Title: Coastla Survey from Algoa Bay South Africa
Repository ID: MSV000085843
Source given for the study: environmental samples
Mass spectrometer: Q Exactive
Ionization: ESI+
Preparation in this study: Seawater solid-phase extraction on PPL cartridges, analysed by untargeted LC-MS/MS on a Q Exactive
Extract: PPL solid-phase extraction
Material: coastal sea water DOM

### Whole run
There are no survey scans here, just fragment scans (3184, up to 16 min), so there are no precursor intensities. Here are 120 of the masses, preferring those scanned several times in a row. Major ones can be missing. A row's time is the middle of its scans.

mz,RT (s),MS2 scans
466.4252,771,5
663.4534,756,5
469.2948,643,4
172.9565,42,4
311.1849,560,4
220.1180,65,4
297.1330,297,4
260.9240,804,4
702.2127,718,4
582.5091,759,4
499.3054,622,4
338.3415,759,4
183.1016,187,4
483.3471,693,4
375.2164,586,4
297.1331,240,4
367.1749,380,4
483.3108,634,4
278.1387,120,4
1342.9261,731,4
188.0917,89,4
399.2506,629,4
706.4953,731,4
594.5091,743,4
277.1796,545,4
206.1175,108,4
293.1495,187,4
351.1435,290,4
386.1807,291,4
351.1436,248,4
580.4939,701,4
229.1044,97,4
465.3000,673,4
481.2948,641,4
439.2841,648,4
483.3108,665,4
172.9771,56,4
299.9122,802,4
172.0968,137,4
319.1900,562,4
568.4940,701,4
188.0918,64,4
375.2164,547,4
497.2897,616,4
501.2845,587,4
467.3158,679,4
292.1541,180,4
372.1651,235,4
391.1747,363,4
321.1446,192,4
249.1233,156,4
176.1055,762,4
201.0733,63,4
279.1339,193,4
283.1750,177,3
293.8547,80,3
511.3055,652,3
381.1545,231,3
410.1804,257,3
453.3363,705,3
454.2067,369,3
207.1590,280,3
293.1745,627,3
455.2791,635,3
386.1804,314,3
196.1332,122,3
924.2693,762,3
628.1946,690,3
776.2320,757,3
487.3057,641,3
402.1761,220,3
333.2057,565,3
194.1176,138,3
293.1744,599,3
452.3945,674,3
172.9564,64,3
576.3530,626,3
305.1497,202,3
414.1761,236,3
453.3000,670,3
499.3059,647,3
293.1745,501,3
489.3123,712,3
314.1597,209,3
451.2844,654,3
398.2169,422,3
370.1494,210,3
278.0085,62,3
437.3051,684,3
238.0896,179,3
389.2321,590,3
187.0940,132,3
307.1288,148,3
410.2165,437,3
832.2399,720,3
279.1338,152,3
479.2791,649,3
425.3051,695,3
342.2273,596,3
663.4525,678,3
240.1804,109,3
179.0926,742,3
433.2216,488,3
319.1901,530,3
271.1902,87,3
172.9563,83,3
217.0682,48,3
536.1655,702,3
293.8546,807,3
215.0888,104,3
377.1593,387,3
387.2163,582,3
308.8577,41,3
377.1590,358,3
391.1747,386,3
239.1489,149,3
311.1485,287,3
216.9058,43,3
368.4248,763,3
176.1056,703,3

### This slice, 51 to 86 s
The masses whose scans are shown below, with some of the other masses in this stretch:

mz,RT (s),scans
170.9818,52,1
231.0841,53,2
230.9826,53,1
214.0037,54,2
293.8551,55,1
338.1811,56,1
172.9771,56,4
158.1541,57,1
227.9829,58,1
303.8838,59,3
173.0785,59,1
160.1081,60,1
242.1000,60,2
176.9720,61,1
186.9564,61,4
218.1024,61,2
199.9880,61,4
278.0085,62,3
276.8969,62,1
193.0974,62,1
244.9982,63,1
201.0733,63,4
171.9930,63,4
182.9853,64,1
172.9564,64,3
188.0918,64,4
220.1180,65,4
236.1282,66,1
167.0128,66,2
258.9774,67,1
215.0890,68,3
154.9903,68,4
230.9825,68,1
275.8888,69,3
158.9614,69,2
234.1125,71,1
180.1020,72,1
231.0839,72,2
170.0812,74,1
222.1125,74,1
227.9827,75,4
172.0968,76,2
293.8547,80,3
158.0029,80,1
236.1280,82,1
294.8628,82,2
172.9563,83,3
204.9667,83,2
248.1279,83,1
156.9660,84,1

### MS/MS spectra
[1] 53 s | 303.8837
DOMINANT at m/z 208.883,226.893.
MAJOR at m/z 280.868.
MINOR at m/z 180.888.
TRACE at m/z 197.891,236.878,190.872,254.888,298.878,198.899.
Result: Reads as inorganic or metal-containing ion. Confidence 0.80.

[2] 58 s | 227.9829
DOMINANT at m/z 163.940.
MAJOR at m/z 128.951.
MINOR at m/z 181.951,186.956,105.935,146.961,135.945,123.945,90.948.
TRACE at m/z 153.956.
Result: Reads as inorganic or metal-containing ion. Confidence 0.80.

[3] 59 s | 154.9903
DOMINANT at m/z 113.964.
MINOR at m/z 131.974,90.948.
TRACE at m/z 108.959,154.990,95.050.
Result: Reads as inorganic or metal-containing ion. Confidence 0.80.

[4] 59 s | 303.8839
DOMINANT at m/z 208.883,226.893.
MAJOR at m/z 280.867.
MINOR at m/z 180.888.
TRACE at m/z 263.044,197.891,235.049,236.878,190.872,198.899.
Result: Reads as inorganic or metal-containing ion. Confidence 0.80.

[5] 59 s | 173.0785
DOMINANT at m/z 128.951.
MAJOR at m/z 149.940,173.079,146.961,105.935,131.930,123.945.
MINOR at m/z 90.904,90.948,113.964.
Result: Best ion formula, uncertain: C6H14NaO4+. A better scan would help confirm this. Some main peaks are unassigned, so the spectrum may be mixed.

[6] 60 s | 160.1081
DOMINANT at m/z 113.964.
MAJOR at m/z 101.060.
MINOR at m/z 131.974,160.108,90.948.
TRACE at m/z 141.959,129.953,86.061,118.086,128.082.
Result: Reads as inorganic or metal-containing ion. Confidence 0.80.

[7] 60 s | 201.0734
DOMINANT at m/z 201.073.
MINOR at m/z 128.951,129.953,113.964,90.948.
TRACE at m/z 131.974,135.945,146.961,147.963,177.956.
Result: Best ion formula, uncertain: C7H14NaO5+. A better scan would help confirm this.

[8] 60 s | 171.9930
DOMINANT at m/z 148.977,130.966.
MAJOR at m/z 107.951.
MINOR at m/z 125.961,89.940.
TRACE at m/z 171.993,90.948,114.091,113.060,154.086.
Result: Reads as inorganic or metal-containing ion. Confidence 0.80.

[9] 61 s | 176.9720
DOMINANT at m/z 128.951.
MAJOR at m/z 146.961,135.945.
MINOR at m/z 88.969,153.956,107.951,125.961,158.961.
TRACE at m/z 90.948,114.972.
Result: Reads as inorganic or metal-containing ion. Confidence 0.80.

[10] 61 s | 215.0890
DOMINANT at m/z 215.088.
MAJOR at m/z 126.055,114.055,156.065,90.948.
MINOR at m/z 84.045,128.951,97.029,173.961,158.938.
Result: Best ion formula, uncertain: C8H16NaO5+. The call may need more than this one scan. Some main peaks are unassigned, so the spectrum may be mixed.

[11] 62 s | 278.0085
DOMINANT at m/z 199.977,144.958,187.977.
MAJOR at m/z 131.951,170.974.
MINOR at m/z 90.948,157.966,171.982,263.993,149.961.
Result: Reads as inorganic or metal-containing ion. Confidence 0.80.

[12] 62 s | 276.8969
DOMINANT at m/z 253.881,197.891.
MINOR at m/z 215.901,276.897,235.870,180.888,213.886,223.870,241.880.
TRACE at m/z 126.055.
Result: Reads as inorganic or metal-containing ion. Confidence 0.80.

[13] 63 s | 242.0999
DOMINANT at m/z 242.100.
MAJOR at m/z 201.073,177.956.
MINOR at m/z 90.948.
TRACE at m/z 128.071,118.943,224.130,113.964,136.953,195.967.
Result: Best ion formula, uncertain: C9H17NNaO5+. Another ion of the same compound would help confirm this.

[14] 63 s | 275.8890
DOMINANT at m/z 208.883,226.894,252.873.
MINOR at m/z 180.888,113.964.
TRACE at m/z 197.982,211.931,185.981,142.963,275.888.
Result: Reads as inorganic or metal-containing ion. Confidence 0.80.

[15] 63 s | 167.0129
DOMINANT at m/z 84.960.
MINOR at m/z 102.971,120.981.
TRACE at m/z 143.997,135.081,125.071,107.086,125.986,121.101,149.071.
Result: Reads as inorganic or metal-containing ion. Confidence 0.80.

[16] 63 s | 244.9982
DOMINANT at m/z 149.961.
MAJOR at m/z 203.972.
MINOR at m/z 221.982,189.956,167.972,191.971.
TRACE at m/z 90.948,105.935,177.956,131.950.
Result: Reads as inorganic or metal-containing ion. Confidence 0.80.

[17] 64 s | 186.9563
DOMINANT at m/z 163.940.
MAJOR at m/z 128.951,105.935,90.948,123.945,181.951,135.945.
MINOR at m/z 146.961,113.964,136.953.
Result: Reads as inorganic or metal-containing ion. Confidence 0.80.

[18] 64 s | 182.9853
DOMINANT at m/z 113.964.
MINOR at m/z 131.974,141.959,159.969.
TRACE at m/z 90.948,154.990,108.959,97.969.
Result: Reads as inorganic or metal-containing ion. Confidence 0.80.

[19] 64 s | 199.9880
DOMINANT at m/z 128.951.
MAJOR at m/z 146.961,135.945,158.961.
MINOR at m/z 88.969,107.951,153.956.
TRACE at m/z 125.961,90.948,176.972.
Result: Reads as inorganic or metal-containing ion. Confidence 0.80.

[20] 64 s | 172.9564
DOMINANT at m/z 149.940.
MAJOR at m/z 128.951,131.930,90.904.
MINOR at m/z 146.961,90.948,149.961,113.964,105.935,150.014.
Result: Reads as inorganic or metal-containing ion. Confidence 0.80.

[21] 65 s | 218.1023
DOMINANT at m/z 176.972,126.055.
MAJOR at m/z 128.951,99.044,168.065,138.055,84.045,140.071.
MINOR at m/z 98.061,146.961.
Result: Composition C9H16NO5+; not identified further. Confidence 0.99.
Peak formulas, by exact mass:
  84.045: C4H6NO+
  98.061: C5H8NO+
  99.044: C5H7O2+
  126.055: C6H8NO2+
  138.055: C7H8NO2+
  140.071: C7H10NO2+
  168.065: C8H10NO3+

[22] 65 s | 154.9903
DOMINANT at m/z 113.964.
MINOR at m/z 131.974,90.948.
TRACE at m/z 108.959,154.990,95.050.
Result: Reads as inorganic or metal-containing ion. Confidence 0.80.

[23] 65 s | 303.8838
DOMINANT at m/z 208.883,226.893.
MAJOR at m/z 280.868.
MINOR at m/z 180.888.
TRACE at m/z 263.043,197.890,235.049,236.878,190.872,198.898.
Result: Reads as inorganic or metal-containing ion. Confidence 0.80.

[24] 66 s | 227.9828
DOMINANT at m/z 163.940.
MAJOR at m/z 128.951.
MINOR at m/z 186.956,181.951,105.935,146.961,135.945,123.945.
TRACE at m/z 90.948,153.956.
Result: Reads as inorganic or metal-containing ion. Confidence 0.80.

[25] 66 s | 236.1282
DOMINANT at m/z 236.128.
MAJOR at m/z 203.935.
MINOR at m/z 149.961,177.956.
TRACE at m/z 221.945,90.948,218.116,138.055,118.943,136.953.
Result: Composition C13H18NO3+; not identified further. A better scan would help confirm this.

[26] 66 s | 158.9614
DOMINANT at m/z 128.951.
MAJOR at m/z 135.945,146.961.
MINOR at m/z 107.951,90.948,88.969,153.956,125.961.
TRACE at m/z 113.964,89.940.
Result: Reads as salt cluster ion. Confidence 0.80.

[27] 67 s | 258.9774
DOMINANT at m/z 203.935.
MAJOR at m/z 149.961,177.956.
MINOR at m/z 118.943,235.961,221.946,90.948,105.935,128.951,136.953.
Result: Reads as inorganic or metal-containing ion. Confidence 0.65.

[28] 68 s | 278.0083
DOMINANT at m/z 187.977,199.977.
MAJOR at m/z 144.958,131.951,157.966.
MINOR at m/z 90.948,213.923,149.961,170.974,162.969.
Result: Reads as inorganic or metal-containing ion. Confidence 0.80.

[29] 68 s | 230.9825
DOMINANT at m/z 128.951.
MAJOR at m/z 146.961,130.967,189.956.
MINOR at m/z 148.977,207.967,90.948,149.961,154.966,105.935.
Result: Reads as inorganic or metal-containing ion. Confidence 0.65.

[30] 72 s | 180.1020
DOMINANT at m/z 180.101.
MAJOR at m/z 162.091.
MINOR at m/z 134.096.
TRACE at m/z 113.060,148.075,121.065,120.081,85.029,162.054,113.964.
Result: Ion C10H14NO2+, likely [M+H]+ of C10H13NO2; structure open. Confidence 0.82.
Peak formulas, by exact mass:
  85.029: C4H5O2+
  113.060: C6H9O2+
  120.081: C8H10N+
  121.065: C8H9O+
  134.096: C9H12N+
  148.075: C9H10NO+
  162.091: C10H12NO+
  180.101: C10H14NO2+ (precursor)

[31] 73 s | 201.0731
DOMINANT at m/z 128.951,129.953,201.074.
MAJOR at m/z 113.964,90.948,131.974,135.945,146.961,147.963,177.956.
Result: Best ion formula, uncertain: C7H14NaO5+. A better scan would help confirm this. Some main peaks are unassigned, so the spectrum may be mixed.

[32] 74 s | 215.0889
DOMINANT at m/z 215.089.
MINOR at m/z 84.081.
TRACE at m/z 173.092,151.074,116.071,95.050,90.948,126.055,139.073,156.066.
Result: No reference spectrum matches. No confident formula. Mass differences fit CH2O2 + H2O to 151.074. By mass alone: 156.066 C7H10NO3+, 84.081 C5H10N+. Commonly read as 84.081 (lysine or pipecolate immonium), though other structures fit.

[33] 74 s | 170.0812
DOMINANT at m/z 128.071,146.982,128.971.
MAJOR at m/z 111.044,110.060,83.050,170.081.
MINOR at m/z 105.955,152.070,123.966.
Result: Composition C8H12NO3+; not identified further. A better scan would help confirm this. Confidence 0.98.
Peak formulas, by exact mass:
  83.050: C5H7O+
  110.060: C6H8NO+
  111.044: C6H7O2+
  128.071: C6H10NO2+
  152.070: C8H10NO2+
  170.081: C8H12NO3+ (precursor)

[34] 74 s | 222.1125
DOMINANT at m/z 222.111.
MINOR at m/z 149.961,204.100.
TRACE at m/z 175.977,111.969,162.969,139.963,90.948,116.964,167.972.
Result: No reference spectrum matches. No confident formula.

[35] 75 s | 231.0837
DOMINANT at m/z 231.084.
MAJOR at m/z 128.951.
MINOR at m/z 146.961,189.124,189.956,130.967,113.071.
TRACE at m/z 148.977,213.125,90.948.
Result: Best ion formula, uncertain: C8H16NaO6+. The call may need more than this one scan.

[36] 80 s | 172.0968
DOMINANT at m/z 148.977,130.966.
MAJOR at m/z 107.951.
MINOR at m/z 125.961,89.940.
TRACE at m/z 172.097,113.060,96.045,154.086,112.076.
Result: Composition C8H14NO3+; not identified further. A better scan would help confirm this. Some main peaks are unassigned, so the spectrum may be mixed.

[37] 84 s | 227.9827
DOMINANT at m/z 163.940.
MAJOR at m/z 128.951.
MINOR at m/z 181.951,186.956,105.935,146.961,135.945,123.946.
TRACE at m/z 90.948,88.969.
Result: Reads as inorganic or metal-containing ion. Confidence 0.80.

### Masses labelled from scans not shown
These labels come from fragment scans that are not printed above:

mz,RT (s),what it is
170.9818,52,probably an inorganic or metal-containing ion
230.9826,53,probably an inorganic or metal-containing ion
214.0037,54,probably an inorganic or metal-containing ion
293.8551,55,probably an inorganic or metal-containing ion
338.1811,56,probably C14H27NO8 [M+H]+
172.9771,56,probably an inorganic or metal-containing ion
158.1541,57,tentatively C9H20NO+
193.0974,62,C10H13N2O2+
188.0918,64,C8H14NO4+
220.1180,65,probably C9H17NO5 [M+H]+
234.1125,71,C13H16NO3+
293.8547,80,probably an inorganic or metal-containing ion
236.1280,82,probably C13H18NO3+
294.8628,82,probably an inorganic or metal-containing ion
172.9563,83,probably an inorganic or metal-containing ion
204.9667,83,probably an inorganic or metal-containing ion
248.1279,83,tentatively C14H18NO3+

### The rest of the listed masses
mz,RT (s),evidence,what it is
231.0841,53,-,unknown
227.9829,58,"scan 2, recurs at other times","probably an inorganic or metal-containing ion (perhaps background, or a peak's tail)"
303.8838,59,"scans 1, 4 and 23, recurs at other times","probably an inorganic or metal-containing ion (perhaps background, or a peak's tail)"
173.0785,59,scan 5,tentatively C6H14NaO4+ (the spectrum may be mixed)
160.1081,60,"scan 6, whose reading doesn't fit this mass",unknown
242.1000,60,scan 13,tentatively C9H17NNaO5+
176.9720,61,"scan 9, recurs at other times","probably an inorganic or metal-containing ion (perhaps background, or a peak's tail)"
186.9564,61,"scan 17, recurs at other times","probably an inorganic or metal-containing ion (perhaps background, or a peak's tail)"
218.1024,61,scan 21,C9H16NO5+
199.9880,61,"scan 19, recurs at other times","probably an inorganic or metal-containing ion (perhaps background, or a peak's tail)"
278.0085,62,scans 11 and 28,probably an inorganic or metal-containing ion
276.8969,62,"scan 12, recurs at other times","probably an inorganic or metal-containing ion (perhaps background, or a peak's tail)"
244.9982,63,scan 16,probably an inorganic or metal-containing ion
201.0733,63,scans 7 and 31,tentatively C7H14NaO5+
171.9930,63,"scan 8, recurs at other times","probably an inorganic or metal-containing ion (perhaps background, or a peak's tail)"
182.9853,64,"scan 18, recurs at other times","probably an inorganic or metal-containing ion (perhaps background, or a peak's tail)"
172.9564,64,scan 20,probably an inorganic or metal-containing ion
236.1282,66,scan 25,probably C13H18NO3+
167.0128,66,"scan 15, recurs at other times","probably an inorganic or metal-containing ion (perhaps background, or a peak's tail)"
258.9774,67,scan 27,probably an inorganic or metal-containing ion
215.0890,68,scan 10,tentatively C8H16NaO5+ (the spectrum may be mixed)
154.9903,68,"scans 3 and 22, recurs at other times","probably an inorganic or metal-containing ion (perhaps background, or a peak's tail)"
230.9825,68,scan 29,probably an inorganic or metal-containing ion
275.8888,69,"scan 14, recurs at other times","probably an inorganic or metal-containing ion (perhaps background, or a peak's tail)"
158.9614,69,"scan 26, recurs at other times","probably a salt cluster ion (perhaps background, or a peak's tail)"
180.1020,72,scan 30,probably C10H13NO2 [M+H]+
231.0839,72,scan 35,tentatively C8H16NaO6+
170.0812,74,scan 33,probably C8H12NO3+
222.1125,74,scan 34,unknown
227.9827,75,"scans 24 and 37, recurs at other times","probably an inorganic or metal-containing ion (perhaps background, or a peak's tail)"
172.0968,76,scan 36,probably C8H14NO3+ (the spectrum may be mixed)
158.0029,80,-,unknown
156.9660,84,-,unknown